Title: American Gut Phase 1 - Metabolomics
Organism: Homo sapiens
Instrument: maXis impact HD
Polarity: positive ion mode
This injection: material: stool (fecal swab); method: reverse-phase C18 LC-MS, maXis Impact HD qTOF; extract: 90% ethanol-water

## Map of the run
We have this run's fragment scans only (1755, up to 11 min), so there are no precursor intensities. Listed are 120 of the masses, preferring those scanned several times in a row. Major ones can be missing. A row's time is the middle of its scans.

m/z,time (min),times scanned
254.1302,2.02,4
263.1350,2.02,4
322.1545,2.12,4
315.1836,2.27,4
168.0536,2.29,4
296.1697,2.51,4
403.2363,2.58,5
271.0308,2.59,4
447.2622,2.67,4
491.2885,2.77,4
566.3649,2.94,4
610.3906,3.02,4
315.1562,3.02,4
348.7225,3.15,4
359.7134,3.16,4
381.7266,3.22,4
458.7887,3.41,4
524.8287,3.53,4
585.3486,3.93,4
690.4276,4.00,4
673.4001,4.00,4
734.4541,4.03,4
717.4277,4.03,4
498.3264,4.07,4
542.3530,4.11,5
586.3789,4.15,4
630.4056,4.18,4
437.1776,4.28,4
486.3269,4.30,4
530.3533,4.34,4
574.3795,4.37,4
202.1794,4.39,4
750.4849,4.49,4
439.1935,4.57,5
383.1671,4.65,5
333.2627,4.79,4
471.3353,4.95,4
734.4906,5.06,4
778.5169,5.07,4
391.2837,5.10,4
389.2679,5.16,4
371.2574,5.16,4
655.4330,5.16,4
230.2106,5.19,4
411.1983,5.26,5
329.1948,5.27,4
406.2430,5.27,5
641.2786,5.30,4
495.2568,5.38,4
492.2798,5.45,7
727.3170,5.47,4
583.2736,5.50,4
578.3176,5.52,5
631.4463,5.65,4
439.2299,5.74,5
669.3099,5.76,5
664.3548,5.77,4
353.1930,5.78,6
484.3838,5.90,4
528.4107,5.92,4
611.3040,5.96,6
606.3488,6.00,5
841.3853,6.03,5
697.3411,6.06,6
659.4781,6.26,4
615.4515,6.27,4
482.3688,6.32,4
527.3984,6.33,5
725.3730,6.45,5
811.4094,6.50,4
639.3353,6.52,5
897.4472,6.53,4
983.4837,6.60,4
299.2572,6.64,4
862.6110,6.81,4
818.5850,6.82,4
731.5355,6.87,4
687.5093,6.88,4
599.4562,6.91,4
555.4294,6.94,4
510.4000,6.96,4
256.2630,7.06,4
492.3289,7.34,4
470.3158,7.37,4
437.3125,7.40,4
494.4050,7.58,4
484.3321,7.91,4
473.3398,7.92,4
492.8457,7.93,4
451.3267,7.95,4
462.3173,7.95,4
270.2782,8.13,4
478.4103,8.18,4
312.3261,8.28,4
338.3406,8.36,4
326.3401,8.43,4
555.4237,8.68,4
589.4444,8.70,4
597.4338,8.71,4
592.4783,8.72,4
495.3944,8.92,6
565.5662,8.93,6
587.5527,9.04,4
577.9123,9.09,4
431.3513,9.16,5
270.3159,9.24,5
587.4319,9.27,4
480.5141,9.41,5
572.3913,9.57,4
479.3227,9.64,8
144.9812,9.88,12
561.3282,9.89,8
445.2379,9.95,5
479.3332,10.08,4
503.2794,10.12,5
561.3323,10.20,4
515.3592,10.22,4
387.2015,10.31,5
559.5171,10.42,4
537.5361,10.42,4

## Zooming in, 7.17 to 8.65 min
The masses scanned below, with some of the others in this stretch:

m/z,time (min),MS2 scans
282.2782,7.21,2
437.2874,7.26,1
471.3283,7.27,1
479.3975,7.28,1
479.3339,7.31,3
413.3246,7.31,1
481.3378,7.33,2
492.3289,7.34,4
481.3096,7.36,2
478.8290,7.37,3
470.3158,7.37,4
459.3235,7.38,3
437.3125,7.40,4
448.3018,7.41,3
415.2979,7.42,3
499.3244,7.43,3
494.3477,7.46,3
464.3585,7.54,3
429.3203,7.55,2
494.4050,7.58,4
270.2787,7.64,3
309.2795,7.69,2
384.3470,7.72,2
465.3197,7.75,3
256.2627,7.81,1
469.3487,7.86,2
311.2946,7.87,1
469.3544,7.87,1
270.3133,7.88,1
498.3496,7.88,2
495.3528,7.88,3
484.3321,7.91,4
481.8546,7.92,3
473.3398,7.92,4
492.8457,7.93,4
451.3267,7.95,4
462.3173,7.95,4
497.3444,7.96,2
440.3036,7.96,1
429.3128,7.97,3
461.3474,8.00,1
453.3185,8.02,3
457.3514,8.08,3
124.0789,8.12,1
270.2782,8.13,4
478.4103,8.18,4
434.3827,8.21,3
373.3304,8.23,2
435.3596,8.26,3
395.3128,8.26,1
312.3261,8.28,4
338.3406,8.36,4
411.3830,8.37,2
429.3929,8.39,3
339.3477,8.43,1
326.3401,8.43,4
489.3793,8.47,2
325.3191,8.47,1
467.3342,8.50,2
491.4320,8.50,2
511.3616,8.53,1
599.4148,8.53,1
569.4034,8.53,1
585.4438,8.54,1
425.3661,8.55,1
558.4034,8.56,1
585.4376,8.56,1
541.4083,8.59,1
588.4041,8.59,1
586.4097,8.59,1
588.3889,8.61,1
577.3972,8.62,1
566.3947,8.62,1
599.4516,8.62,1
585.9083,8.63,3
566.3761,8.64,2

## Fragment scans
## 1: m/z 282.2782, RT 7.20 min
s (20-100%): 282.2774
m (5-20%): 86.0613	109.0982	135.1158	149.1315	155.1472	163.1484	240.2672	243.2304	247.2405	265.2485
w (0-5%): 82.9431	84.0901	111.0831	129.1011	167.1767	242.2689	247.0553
Ion formula C18H36NO+; adduct and structure open.

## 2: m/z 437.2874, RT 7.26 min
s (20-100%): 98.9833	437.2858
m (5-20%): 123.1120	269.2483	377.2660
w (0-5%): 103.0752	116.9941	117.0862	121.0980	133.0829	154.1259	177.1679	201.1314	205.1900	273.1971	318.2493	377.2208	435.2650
Best ion formula, uncertain: C23H42NaO6+. This scan alone may not settle the call. Estimated probability 0.80.
Peak formulas, by exact mass:
  437.2858 precursor
  377.2660 C21H38NaO4+ loss of C2H4O2
  269.2483 C17H33O2+
  103.0752 C5H11O2+

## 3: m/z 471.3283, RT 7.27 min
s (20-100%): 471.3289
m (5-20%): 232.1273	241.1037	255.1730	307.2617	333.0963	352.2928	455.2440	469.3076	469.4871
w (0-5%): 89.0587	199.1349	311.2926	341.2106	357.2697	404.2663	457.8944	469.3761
Best ion formula, uncertain: C24H48NaO7+. This ion alone may not settle the call.

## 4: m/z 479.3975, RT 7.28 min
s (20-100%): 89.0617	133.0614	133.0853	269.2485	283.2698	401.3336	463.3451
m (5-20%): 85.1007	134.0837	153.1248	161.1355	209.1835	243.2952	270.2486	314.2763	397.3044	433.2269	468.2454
Best ion formula, uncertain: C26H55O7+. This scan alone may not settle the call.

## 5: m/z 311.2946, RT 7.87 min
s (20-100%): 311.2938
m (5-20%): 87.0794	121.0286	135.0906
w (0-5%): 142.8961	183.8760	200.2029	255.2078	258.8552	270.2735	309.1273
Best ion formula, uncertain: C20H39O2+.

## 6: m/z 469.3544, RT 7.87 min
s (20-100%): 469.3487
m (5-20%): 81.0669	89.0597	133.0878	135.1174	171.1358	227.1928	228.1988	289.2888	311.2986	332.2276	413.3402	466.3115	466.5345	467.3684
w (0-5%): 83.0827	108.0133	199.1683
Best ion formula, uncertain: C27H49O6+. This scan alone may not settle the call.

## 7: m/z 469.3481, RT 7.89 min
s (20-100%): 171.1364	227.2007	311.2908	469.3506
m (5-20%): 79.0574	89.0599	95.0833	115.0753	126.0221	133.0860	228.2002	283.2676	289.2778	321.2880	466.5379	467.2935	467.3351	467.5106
Low-mass fragments fit 133.0860 C6H13O3+, 115.0753 C6H11O2+, 89.0599 C4H9O2+. Commonly read as 133.0860 (polyethylene glycol unit), 89.0599 (polyethylene glycol unit), though other structures fit.

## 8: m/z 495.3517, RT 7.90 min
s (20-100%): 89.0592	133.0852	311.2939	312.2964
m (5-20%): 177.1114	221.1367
Tentative formulas, best first: C25H51O9+ 0.50. Low-mass fragments fit 89.0592 C4H9O2+. Commonly read as 89.0592 (polyethylene glycol unit), though other structures fit.

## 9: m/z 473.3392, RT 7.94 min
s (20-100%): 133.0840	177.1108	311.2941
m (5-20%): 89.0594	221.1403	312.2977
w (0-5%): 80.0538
[M+Na]+ of C31H46O2; a weak lead is Phylloquinone, CC(=CCC1=C(C)C(=O)c2ccccc2C1=O)CCCC(C)CCCC(C)CCCC(C)C or something close to it. This scan alone may not settle the call. Estimated probability 0.54.
Peak formulas, by exact mass:
  311.2941 C20H39O2+

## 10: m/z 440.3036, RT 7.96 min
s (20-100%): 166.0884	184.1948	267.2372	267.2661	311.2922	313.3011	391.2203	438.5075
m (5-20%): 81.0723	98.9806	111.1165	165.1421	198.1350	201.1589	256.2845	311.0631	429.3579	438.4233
Low-mass fragments fit 111.1165 C8H15+.

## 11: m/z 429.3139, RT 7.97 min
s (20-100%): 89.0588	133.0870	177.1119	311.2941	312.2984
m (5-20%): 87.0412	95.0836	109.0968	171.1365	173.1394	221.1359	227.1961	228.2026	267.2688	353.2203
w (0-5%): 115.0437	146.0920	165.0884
Best ion formula, uncertain: C26H41N2O3+. This scan alone may not settle the call.

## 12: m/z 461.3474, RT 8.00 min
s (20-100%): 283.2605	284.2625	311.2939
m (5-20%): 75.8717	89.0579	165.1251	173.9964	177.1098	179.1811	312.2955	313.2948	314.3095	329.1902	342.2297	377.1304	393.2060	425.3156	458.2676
Best ion formula, uncertain: C25H49O7+. This scan alone may not settle the call.

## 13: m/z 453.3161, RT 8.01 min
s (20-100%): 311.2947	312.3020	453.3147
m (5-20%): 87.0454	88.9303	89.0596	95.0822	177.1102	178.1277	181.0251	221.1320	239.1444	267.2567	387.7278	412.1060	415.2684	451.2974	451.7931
[M+Na]+ of C24H46O6; a weak lead is Sorbitan stearate, CCCCCCCCCCCCCCCCCC(=O)OCC(O)C1OCC(O)C1O or something close to it. This scan alone may not settle the call. Estimated probability 0.55.
Peak formulas, by exact mass:
  453.3147 precursor
  311.2947 C20H39O2+

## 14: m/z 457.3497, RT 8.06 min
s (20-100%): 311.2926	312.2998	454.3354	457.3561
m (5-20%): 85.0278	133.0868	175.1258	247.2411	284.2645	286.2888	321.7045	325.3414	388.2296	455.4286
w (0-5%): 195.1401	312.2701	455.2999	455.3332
Losses from the precursor: C6H10O4 to 311.2926. Low-mass fragments fit 85.0278 C4H5O2+.

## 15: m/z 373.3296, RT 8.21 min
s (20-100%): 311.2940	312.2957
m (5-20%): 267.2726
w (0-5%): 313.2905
Ion C22H45O4+, likely [M+H]+ of C22H44O4; structure open. Estimated probability 0.78. Likely class: Fatty Acyls. This scan alone may not settle the call.
Chance of each structure for C22H44O4 [M+H]+:
  0.37 2-(2-hydroxyethoxy)ethyl octadecanoate, CCCCCCCCCCCCCCCCCC(=O)OCCOCCO
  0.13 2-(2-hydroxyethoxy)ethyl 16-methylheptadecanoate, CC(C)CCCCCCCCCCCCCCC(=O)OCCOCCO
  0.04 2-(2-hydroxyethoxy)ethyl 2-octyldecanoate, CCCCCCCCC(CCCCCCCC)C(=O)OCCOCCO
  0.46 not listed
Peak formulas, by exact mass:
  311.2940 C20H39O2+ loss of C2H6O2

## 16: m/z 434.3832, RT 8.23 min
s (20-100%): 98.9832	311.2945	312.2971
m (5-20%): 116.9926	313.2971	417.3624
Ion formula C24H52NO5+; adduct and structure open. Some main peaks are unassigned, so the spectrum may be mixed.

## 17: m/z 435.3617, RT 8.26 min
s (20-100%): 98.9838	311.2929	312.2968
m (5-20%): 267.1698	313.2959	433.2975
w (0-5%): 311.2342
[M+H]+ of C24H51O4P; a weak lead is didodecyl hydrogen phosphate, CCCCCCCCCCCCOP(=O)(O)OCCCCCCCCCCCC or something close to it.

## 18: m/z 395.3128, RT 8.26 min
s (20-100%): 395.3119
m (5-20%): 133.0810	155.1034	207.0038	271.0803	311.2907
Appears at about the same time as scan 15, and together they fit one molecule, C22H44O4, as [M+H]+ there and [M+Na]+ here. That would make the ion C22H44NaO4+.

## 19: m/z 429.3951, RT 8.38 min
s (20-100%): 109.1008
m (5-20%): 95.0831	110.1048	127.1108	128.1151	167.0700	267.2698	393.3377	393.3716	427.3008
Ion formula C26H53O4+; adduct and structure open. This scan alone may not settle the call. Estimated probability 0.91.
Peak formulas, by exact mass:
  393.3716 C26H49O2+ loss of 2 H2O
  127.1108 C8H15O+
  109.1008 C8H13+

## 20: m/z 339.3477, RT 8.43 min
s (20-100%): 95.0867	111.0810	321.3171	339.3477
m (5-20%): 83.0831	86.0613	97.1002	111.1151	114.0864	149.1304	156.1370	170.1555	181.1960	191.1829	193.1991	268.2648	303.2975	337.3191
Low-mass fragments fit 111.0810 C7H11O+, 97.1002 C7H13+.

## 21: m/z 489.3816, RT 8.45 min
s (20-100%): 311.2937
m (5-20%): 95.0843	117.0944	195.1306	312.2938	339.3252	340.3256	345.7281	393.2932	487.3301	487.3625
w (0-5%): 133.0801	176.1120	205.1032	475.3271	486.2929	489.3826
Best ion formula, uncertain: C27H53O7+. This scan alone may not settle the call. Estimated probability 0.85.
Peak formulas, by exact mass:
  489.3826 precursor
  339.3252 C22H43O2+
  311.2937 C20H39O2+

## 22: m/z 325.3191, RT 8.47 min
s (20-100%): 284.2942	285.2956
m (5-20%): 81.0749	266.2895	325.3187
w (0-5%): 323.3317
Best ion formula, uncertain: C20H41N2O+. This scan alone may not settle the call. Estimated probability 0.81.
Peak formulas, by exact mass:
  325.3187 precursor
  284.2942 C18H38NO+ loss of C2H3N

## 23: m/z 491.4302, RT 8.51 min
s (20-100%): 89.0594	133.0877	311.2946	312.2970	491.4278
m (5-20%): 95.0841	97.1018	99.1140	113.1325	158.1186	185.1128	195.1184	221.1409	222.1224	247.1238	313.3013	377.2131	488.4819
Best ion formula, uncertain: C28H59O6+. This scan alone may not settle the call. Some main peaks are unassigned, so the spectrum may be mixed.

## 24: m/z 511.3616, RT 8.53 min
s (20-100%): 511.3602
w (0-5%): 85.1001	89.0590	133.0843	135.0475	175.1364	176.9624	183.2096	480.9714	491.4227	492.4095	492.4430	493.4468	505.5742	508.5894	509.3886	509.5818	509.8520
Best ion formula, uncertain: C27H52NaO7+. This ion alone may not settle the call.

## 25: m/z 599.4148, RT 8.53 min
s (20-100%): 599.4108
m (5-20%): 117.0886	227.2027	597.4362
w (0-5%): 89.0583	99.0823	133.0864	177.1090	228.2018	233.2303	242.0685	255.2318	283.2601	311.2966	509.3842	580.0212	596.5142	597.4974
Best ion formula, uncertain: C33H59O9+. This scan alone may not settle the call.

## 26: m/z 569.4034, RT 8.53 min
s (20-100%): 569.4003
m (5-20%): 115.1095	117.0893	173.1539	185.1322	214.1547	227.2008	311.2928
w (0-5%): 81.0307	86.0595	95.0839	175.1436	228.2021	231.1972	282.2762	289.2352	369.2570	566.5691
Best ion formula, uncertain: C30H58NaO8+. This scan alone may not settle the call.

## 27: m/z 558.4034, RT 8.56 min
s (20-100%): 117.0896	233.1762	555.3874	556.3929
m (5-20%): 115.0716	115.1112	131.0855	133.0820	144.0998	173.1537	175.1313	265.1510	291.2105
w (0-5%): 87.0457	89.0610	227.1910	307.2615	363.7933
Low-mass fragments fit 173.1537 C10H21O2+, 131.0855 C10H11+.

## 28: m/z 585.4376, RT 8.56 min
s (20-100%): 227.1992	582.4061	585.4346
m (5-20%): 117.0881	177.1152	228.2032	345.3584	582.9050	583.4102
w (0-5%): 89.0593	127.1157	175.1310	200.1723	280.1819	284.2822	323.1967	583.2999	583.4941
Best ion formula, uncertain: C31H62NaO8+. This scan alone may not settle the call.

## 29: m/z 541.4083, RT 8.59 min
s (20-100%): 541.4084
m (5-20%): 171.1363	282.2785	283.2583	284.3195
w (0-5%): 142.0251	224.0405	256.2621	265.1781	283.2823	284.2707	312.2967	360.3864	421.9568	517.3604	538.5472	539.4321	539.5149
Best ion formula, uncertain: C29H58NaO7+. This ion alone may not settle the call.

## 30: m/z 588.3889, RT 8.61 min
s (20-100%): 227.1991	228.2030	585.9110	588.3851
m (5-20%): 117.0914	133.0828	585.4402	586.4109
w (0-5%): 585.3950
Best ion formula, uncertain: C34H54NO7+. This scan alone may not settle the call. Estimated probability 0.77.
Chance of each structure for C34H50O7 [M+NH4]+:
  0.25 carbenoxolone, CC1(C(=O)O)CCC2(C)CCC3(C)C(=CC(=O)C4C5(C)CCC(OC(=O)CCC(=O)O)C(C)(C)C5CCC43C)C2C1
  0.75 not listed
Peak formulas, by exact mass:
  588.3851 precursor
  227.1991 C14H27O2+
  117.0914 C6H13O2+

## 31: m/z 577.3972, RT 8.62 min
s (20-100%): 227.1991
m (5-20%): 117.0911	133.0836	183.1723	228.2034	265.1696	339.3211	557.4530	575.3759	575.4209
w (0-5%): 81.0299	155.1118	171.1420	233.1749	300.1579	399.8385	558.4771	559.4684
Best ion formula, uncertain: C30H57O10+. This scan alone may not settle the call. Estimated probability 0.79.
Chance of each structure for C30H56O10 [M+H]+:
  0.10 C=C(C)C(=O)OCCOCCOCCOCCOCCOCCOCCOC(=O)CCCCCCCCCCC
  0.08 CCCCCCCCCCCC(O)CC(=O)OC(CCCCCCC)CC(=O)OC1OC(CO)C(O)C(O)C1O
  0.03 CCCCCCCCCCCC(CC(=O)OC(=O)CC(O)CCCCCCC)OC1OC(CO)C(O)C(O)C1O
  0.79 not listed
Peak formulas, by exact mass:
  233.1749 C12H25O4+
  227.1991 C14H27O2+
  117.0911 C6H13O2+

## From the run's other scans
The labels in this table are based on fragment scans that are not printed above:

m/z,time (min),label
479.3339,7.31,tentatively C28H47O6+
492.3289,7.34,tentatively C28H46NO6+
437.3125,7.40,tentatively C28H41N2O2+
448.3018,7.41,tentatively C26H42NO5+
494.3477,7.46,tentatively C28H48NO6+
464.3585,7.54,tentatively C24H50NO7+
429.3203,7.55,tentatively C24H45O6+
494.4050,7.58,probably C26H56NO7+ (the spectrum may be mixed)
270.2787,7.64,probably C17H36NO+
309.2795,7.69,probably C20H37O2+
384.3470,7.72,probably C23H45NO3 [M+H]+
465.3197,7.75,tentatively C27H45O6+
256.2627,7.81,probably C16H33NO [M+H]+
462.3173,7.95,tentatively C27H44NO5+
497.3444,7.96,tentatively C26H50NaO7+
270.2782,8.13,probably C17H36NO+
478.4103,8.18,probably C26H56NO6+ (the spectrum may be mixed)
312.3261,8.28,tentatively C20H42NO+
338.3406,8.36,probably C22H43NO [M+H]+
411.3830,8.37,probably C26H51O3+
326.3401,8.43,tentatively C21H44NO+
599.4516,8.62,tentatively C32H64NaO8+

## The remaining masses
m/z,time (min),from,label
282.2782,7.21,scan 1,probably C18H36NO+
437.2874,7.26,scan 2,tentatively C23H42NaO6+
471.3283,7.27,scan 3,tentatively C24H48NaO7+
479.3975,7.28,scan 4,tentatively C26H55O7+
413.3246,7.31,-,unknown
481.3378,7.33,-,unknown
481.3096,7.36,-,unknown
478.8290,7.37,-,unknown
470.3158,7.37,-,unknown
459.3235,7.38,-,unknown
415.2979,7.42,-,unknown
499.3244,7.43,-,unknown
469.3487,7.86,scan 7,unknown
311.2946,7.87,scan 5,tentatively C20H39O2+
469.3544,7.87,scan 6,tentatively C27H49O6+
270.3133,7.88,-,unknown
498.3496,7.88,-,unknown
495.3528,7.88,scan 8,unknown
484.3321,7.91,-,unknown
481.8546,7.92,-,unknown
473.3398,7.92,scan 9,"tentatively Phylloquinone or an isomer, C31H46O2 [M+Na]+"
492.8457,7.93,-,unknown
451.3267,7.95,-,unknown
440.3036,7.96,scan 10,unknown
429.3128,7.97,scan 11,tentatively C26H41N2O3+
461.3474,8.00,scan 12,tentatively C25H49O7+
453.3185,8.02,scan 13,"tentatively Sorbitan stearate or an isomer, C24H46O6 [M+Na]+, usually a lab contaminant"
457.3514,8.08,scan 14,unknown
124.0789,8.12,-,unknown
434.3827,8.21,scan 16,probably C24H52NO5+ (the spectrum may be mixed)
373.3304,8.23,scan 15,probably C22H44O4 [M+H]+
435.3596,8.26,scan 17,"tentatively didodecyl hydrogen phosphate or an isomer, C24H51O4P [M+H]+, usually a lab contaminant"
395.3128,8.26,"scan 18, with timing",probably [M+Na]+ of the molecule that gives 373.3304 (C22H44O4)
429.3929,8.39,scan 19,probably C26H53O4+
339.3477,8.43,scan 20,unknown
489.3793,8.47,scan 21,tentatively C27H53O7+
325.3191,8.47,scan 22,tentatively C20H41N2O+
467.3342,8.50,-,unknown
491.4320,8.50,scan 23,tentatively C28H59O6+ (the spectrum may be mixed)
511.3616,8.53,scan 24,tentatively C27H52NaO7+
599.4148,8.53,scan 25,tentatively C33H59O9+
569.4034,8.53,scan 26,tentatively C30H58NaO8+
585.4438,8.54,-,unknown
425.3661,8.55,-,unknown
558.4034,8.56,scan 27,unknown
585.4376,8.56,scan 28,tentatively C31H62NaO8+
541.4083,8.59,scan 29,tentatively C29H58NaO7+
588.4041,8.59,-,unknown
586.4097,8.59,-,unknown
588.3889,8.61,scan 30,tentatively C34H54NO7+
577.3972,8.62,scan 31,tentatively C30H57O10+
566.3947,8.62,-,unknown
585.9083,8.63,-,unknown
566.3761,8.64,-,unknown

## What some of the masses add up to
- At 8.23 min, 2 masses probably come from one molecule, C22H44O4: 373.3304 [M+H]+ and 395.3128 [M+Na]+.